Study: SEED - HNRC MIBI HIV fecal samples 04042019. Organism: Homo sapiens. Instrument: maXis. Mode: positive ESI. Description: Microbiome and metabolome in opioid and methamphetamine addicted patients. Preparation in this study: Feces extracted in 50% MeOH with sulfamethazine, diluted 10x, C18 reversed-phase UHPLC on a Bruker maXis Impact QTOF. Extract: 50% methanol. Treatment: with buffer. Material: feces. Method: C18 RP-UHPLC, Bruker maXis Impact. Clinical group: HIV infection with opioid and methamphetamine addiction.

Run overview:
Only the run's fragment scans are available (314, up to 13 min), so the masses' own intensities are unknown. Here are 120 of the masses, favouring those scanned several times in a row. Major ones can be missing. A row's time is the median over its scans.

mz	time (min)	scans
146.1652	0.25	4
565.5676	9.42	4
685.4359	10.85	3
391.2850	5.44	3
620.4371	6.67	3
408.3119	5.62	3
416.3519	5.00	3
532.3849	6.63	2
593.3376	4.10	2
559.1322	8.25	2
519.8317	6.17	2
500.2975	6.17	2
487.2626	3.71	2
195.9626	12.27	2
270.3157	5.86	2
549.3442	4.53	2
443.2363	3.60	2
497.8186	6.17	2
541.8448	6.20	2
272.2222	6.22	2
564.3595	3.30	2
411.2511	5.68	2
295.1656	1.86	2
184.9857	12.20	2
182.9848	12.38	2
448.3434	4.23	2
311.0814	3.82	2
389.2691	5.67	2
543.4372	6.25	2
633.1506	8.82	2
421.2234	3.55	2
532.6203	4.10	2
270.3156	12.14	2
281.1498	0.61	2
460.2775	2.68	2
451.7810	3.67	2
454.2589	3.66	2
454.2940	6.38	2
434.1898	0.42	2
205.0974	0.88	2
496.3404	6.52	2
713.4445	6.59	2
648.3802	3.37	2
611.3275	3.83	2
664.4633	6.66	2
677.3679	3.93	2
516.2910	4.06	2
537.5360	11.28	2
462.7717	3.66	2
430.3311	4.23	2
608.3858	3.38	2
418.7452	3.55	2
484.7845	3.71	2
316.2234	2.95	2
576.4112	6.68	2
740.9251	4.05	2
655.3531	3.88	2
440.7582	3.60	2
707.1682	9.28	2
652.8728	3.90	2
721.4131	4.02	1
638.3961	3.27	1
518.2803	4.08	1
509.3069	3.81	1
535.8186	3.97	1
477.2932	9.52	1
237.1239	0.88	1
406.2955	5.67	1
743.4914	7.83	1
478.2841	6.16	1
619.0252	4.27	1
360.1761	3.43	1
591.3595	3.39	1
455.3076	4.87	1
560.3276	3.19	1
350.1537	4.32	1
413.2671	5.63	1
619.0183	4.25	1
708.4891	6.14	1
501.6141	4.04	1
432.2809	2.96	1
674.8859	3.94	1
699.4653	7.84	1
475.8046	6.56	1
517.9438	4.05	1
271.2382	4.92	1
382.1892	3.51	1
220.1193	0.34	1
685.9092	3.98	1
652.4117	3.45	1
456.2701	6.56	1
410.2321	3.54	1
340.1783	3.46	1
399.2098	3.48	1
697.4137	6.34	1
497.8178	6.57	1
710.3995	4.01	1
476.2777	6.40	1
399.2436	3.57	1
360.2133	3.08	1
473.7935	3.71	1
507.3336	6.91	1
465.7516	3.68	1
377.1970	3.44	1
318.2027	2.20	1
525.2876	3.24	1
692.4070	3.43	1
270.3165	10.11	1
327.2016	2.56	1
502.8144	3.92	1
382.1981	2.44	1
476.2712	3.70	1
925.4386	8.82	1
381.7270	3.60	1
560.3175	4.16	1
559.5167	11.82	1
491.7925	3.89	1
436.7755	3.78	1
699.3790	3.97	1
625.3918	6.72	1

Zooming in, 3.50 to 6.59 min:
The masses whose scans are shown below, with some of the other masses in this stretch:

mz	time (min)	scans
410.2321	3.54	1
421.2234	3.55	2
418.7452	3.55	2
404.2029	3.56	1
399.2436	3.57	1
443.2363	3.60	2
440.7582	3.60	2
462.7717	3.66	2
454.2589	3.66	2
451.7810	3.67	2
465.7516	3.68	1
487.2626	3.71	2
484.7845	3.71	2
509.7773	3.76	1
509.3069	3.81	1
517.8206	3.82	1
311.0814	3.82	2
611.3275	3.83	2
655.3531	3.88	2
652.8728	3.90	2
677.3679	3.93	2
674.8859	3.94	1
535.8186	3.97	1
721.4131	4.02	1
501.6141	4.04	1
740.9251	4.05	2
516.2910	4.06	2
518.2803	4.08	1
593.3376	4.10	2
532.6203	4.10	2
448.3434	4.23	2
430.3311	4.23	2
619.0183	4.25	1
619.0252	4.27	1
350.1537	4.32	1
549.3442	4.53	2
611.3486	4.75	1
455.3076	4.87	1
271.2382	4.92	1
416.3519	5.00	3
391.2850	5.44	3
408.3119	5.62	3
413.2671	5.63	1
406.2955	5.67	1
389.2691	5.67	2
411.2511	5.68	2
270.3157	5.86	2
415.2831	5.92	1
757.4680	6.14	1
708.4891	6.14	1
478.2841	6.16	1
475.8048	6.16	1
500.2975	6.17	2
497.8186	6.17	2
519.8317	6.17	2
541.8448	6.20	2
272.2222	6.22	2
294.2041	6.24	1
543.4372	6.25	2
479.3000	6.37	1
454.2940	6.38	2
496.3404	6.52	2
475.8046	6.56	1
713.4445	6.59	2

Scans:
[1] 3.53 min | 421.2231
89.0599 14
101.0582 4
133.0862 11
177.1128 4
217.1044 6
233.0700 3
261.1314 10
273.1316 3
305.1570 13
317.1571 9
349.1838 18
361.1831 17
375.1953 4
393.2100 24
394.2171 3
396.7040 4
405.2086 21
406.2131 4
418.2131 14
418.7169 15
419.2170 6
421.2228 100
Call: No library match. Formula: undetermined. Small ions: 89.0599 C4H9O2+. Possible markers: 89.0599 (polyethylene glycol unit).

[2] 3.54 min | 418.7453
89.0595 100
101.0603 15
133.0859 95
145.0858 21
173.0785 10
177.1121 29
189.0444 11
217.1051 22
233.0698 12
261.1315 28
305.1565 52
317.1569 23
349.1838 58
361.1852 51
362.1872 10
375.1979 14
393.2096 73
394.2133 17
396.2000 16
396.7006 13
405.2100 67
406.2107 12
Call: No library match. Formula: undetermined. Small ions: 145.0858 C7H13O3+, 101.0603 C5H9O2+, 89.0595 C4H9O2+. Possible markers: 89.0595 (polyethylene glycol unit).

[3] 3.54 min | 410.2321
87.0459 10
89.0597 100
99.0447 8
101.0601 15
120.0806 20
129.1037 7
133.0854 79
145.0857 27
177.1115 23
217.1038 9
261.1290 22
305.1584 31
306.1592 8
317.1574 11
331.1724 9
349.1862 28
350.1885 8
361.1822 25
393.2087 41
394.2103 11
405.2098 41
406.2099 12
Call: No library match. Formula: undetermined. Small ions: 145.0857 C7H13O3+, 120.0806 C8H10N+, 101.0601 C5H9O2+, 89.0597 C4H9O2+. Possible markers: 120.0806 (phenylalanine immonium), 89.0597 (polyethylene glycol unit).

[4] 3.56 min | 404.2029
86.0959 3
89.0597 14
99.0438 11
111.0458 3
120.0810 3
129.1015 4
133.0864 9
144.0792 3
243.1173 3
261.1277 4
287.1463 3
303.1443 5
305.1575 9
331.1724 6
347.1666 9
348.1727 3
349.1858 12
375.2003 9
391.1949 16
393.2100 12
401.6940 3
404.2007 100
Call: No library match. Formula: undetermined. Small ions: 120.0810 C8H10N+, 99.0438 C5H7O2+, 89.0597 C4H9O2+, 86.0959 C5H12N+. Possible markers: 120.0810 (phenylalanine immonium), 89.0597 (polyethylene glycol unit), 86.0959 (leucine or isoleucine immonium).

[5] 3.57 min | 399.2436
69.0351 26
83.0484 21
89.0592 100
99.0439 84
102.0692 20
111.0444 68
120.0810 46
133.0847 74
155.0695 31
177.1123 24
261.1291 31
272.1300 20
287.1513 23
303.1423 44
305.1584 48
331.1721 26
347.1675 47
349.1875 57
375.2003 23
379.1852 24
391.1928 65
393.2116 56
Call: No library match. Formula: undetermined. Small ions: 120.0810 C8H10N+, 111.0444 C6H7O2+, 99.0439 C5H7O2+, 89.0592 C4H9O2+. Possible markers: 120.0810 (phenylalanine immonium), 89.0592 (polyethylene glycol unit).

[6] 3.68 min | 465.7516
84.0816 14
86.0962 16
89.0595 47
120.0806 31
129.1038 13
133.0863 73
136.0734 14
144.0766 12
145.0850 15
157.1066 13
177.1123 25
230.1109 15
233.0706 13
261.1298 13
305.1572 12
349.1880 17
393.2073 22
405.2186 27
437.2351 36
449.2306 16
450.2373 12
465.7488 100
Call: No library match. Formula: undetermined. Small ions: 144.0766 C5H10N3O2+, 120.0806 C8H10N+, 89.0595 C4H9O2+, 86.0962 C5H12N+. Possible markers: 120.0806 (phenylalanine immonium), 89.0595 (polyethylene glycol unit), 86.0962 (leucine or isoleucine immonium).

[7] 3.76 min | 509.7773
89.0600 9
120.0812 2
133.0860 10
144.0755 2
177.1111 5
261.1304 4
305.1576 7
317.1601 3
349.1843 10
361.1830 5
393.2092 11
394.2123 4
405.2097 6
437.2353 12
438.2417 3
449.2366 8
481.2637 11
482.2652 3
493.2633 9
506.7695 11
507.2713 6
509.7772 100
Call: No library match. Formula: undetermined. Small ions: 120.0812 C8H10N+, 89.0600 C4H9O2+. Possible markers: 120.0812 (phenylalanine immonium), 89.0600 (polyethylene glycol unit).

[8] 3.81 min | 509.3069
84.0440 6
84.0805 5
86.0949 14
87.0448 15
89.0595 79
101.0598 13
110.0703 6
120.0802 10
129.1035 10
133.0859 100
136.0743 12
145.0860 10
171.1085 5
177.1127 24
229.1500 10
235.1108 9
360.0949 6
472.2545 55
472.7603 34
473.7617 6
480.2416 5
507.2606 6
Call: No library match. Formula: undetermined. Small ions: 145.0860 C7H13O3+, 120.0802 C8H10N+, 101.0598 C5H9O2+, 89.0595 C4H9O2+, 84.0440 C4H6NO+. Possible markers: 89.0595 (polyethylene glycol unit).

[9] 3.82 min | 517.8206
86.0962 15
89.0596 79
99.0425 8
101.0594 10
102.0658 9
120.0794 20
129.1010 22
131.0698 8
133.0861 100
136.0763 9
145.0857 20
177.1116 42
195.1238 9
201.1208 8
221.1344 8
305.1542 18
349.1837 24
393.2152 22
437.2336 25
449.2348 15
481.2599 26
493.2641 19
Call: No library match. Formula: undetermined. Small ions: 145.0857 C7H13O3+, 102.0658 C3H8N3O+, 101.0594 C5H9O2+, 89.0596 C4H9O2+, 86.0962 C5H12N+. Possible markers: 89.0596 (polyethylene glycol unit).

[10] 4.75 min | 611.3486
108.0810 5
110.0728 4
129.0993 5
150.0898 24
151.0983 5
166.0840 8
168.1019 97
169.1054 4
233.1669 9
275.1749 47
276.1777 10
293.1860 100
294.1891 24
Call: Best ion formula, uncertain: C33H47N4O7+. Class: Tetrapyrroles and derivatives.
Fragment ions: 108.0810 = C7H10N+; 150.0898 = C7H10N4+•; 151.0983 = C7H11N4+; 168.1019 = C9H14NO2+; 275.1749 = C16H23N2O2+; 293.1860 = C16H25N2O3+

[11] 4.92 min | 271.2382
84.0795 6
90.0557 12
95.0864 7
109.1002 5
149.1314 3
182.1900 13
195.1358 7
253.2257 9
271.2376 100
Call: Best ion formula, uncertain: C15H31N2O2+. A better scan would help confirm this.
Ranked candidates for C15H30N2O2 [M+H]+: 2-[dodecanimidoyl(methyl)amino]acetic acid, CCCCCCCCCCCC(=N)N(C)CC(=O)O (15%); something else (85%)
Fragment ions: 90.0557 = C3H8NO2+; 95.0864 = C7H11+; 109.1002 = C8H13+; 149.1314 = C11H17+; 182.1900 = C12H24N+ (C3H7NO2 lost); 271.2376 = precursor

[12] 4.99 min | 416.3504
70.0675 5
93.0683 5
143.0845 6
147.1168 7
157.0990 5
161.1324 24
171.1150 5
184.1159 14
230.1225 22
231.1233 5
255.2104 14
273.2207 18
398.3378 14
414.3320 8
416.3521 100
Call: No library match. Formula: undetermined. Mass differences fit H2O to 398.3378. Small ions: 161.1324 C12H17+, 147.1168 C11H15+.

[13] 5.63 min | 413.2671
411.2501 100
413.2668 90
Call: The ion is C24H38NaO4+. A better scan would help confirm this.

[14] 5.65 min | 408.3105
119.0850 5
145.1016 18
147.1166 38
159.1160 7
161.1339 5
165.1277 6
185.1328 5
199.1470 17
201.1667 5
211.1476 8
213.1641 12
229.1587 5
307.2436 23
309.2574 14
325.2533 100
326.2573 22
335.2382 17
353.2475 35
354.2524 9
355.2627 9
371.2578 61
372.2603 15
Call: Likely 12-Ketolithocholic acid, CC(CCC(=O)O)C1CCC2C3CCC4CC(O)CCC4(C)C3CC(=O)C12C or a close isomer (C24H38O4, [M+NH4]+). Class: Steroids and steroid derivatives.
Ranked candidates for C24H38O4 [M+NH4]+: 12-Ketolithocholic acid, CC(CCC(=O)O)C1CCC2C3CCC4CC(O)CCC4(C)C3CC(=O)C12C (39%); 7alpha-hydroxy-3-oxo-5beta-cholan-24-oate, CC(CCC(=O)O)C1CCC2C3C(O)CC4CC(=O)CCC4(C)C3CCC12C (8%); 7beta-Hydroxy-12-oxo-5beta-cholan-24-oic Acid, CC(CCC(=O)O)C1CCC2C3C(O)CC4CCCCC4(C)C3CC(=O)C12C (5%); CC(CCC(=O)O)C1CCC2C3CC(=O)C4CC(O)CCC4(C)C3CCC12C (3%); something else (45%)
Fragment ions: 119.0850 = C9H11+; 145.1016 = C11H13+; 147.1166 = C11H15+; 159.1160 = C12H15+; 165.1277 = C11H17O+; 185.1328 = C14H17+; 199.1470 = C15H19+; 211.1476 = C16H19+; 213.1641 = C16H21+; 309.2574 = C23H33+; 325.2533 = C23H33O+; 355.2627 = C24H35O2+ (2 H2O + NH3 lost)

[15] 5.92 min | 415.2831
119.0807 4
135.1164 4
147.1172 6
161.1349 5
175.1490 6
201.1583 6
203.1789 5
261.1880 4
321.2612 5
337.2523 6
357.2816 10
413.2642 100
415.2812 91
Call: The ion is C24H40NaO4+.

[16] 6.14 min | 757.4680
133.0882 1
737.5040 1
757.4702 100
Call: Best ion formula, uncertain: C38H70NaO13+. Another ion of the same compound would help confirm this.

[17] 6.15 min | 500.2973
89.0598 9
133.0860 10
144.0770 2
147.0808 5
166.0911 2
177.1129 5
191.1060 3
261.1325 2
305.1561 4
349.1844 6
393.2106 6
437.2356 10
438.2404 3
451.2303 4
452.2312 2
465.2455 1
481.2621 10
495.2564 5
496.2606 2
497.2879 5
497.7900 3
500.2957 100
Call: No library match. Formula: undetermined. Small ions: 89.0598 C4H9O2+. Possible markers: 89.0598 (polyethylene glycol unit).

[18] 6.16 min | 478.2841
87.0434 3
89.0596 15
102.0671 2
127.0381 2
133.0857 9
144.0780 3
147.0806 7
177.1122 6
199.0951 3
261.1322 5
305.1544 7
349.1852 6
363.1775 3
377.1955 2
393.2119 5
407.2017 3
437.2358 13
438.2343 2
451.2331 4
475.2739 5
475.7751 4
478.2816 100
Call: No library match. Formula: undetermined. Small ions: 89.0596 C4H9O2+, 87.0434 C4H7O2+. Possible markers: 89.0596 (polyethylene glycol unit).

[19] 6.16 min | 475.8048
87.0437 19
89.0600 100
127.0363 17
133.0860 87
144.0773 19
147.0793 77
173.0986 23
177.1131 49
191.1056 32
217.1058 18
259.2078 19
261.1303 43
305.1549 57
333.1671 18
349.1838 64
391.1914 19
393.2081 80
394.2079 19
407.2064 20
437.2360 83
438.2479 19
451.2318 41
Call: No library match. Formula: undetermined. Small ions: 89.0600 C4H9O2+, 87.0437 C4H7O2+. Possible markers: 89.0600 (polyethylene glycol unit).

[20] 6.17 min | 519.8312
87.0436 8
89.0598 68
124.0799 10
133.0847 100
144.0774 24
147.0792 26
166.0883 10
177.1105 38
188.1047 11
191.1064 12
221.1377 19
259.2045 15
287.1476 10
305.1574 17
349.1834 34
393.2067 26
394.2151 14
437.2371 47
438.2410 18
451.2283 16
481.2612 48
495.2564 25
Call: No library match. Formula: undetermined. Small ions: 89.0598 C4H9O2+, 87.0436 C4H7O2+. Possible markers: 89.0598 (polyethylene glycol unit).

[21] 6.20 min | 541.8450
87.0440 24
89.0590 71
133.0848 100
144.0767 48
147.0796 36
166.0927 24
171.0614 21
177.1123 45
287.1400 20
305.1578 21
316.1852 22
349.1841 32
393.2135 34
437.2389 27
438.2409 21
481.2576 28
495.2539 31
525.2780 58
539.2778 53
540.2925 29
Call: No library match. Formula: undetermined. Small ions: 144.0767 C5H10N3O2+, 89.0590 C4H9O2+, 87.0440 C4H7O2+. Possible markers: 89.0590 (polyethylene glycol unit).

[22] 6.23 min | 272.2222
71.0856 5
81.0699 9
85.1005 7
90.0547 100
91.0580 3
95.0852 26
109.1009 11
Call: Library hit: CCCCCCCCCCCC(=O)NC(C)C(=O)O; C15H29NO3; [M+H]+. Could also be N-Dodecanoyl-N-methylglycine.
Fragment ions: 81.0699 = C6H9+; 85.1005 = C6H13+; 90.0547 = C3H8NO2+; 95.0852 = C7H11+; 109.1009 = C8H13+

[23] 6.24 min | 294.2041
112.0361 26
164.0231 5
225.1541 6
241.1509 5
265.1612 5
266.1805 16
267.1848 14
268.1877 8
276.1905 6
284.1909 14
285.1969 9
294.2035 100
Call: Appears at about the same time as scan 22, and the two masses fit one molecule, C15H29NO3, as [M+H]+ there and [M+Na]+ here. From this scan alone: Likely N-Dodecanoyl-N-methylglycine, CCCCCCCCCCCC(=O)N(C)CC(=O)O or a close isomer (C15H29NO3, [M+Na]+).

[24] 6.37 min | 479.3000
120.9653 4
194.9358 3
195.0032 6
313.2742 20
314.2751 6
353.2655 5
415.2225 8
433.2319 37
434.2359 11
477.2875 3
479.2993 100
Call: Best ion formula, uncertain: C25H44NaO7+. Another ion of the same compound would help confirm this.

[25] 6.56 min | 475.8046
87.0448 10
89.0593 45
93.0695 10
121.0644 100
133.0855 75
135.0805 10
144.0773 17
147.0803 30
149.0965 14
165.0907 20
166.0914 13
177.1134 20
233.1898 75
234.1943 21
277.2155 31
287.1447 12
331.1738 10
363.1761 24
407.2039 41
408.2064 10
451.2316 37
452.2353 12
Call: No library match. Formula: undetermined. Small ions: 149.0965 C10H13O+, 135.0805 C9H11O+, 93.0695 C7H9+, 89.0593 C4H9O2+. Possible markers: 89.0593 (polyethylene glycol unit).

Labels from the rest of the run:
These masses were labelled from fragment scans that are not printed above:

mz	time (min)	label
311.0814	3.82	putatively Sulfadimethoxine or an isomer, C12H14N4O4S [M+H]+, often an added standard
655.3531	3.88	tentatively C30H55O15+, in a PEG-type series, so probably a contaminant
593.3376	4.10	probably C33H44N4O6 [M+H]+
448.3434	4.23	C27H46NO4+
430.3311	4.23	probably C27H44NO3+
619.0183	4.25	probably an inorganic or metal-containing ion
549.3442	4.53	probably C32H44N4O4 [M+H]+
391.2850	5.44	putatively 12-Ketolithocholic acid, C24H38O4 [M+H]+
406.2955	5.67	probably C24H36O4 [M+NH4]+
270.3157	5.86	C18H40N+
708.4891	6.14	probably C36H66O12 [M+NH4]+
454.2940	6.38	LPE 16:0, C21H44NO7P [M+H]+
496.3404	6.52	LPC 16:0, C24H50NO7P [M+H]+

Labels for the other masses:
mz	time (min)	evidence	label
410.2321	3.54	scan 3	unknown
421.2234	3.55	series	probably a PEG-type polymer or detergent, one of a series 44.026 Da apart in neutral mass
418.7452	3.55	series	probably a PEG-type polymer or detergent, one of a series 44.026 Da apart in neutral mass
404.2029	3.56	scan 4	unknown
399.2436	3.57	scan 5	unknown
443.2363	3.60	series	probably a PEG-type polymer or detergent, one of a series 44.026 Da apart in neutral mass
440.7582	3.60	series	probably a PEG-type polymer or detergent, one of a series 44.026 Da apart in neutral mass
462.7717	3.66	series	probably a PEG-type polymer or detergent, one of a series 44.026 Da apart in neutral mass
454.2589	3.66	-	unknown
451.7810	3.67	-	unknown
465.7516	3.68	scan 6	unknown
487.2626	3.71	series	probably a PEG-type polymer or detergent, one of a series 44.026 Da apart in neutral mass
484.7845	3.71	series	probably a PEG-type polymer or detergent, one of a series 44.026 Da apart in neutral mass
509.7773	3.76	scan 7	unknown
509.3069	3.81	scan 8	unknown
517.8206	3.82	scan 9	unknown
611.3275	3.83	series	probably a PEG-type polymer or detergent, one of a series 44.026 Da apart in neutral mass
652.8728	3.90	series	probably a PEG-type polymer or detergent, one of a series 44.026 Da apart in neutral mass
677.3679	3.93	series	probably a PEG-type polymer or detergent, one of a series 44.026 Da apart in neutral mass
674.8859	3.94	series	probably a PEG-type polymer or detergent, one of a series 44.026 Da apart in neutral mass
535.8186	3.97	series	probably a PEG-type polymer or detergent, one of a series 44.026 Da apart in neutral mass
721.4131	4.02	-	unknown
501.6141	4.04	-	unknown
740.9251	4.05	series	probably a PEG-type polymer or detergent, one of a series 44.026 Da apart in neutral mass
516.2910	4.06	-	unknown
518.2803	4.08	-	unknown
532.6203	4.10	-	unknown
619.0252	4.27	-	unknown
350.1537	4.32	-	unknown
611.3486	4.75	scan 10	tentatively C33H47N4O7+
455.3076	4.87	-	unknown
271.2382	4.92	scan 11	tentatively C15H31N2O2+
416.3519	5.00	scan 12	unknown
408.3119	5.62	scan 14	likely 12-Ketolithocholic acid or an isomer, C24H38O4 [M+NH4]+
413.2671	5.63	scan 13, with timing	probably [M+Na]+ of the molecule that gives 408.3119 (likely 12-Ketolithocholic acid or an isomer)
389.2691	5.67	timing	probably [M+H]+ of the molecule that gives 406.2955 (C24H36O4)
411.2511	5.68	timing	probably [M+Na]+ of the molecule that gives 406.2955 (C24H36O4)
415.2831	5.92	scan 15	probably C24H40NaO4+
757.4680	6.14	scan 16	tentatively C38H70NaO13+
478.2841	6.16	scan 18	unknown
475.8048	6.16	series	probably a PEG-type polymer or detergent, one of a series 44.026 Da apart in neutral mass
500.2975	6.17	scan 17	unknown
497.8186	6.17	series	probably a PEG-type polymer or detergent, one of a series 44.026 Da apart in neutral mass
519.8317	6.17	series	probably a PEG-type polymer or detergent, one of a series 44.026 Da apart in neutral mass
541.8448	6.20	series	probably a PEG-type polymer or detergent, one of a series 44.026 Da apart in neutral mass
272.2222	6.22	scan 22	putatively CCCCCCCCCCCC(=O)NC(C)C(=O)O or an isomer, C15H29NO3 [M+H]+
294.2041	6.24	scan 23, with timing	likely N-Dodecanoyl-N-methylglycine or an isomer, C15H29NO3 [M+Na]+, usually a lab contaminant, though it may just be [M+Na]+ of the molecule that gives 272.2222 (putatively CCCCCCCCCCCC(=O)NC(C)C(=O)O or an isomer)
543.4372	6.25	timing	probably [2M+H]+ of the molecule that gives 272.2222 (putatively CCCCCCCCCCCC(=O)NC(C)C(=O)O or an isomer)
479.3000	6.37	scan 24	tentatively C25H44NaO7+
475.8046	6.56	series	probably a PEG-type polymer or detergent, one of a series 44.026 Da apart in neutral mass
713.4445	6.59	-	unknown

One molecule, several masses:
- At 5.62 min, 2 masses probably come from one molecule, likely 12-Ketolithocholic acid or an isomer (C24H38O4): 408.3119 [M+NH4]+ and 413.2671 [M+Na]+.
- At 5.67 min, 3 masses probably come from one molecule, C24H36O4: 406.2955 [M+NH4]+, 389.2691 [M+H]+ and 411.2511 [M+Na]+.
- At 6.22 min, 2 masses probably come from one molecule, putatively CCCCCCCCCCCC(=O)NC(C)C(=O)O or an isomer (C15H29NO3): 272.2222 [M+H]+ and 543.4372 [2M+H]+.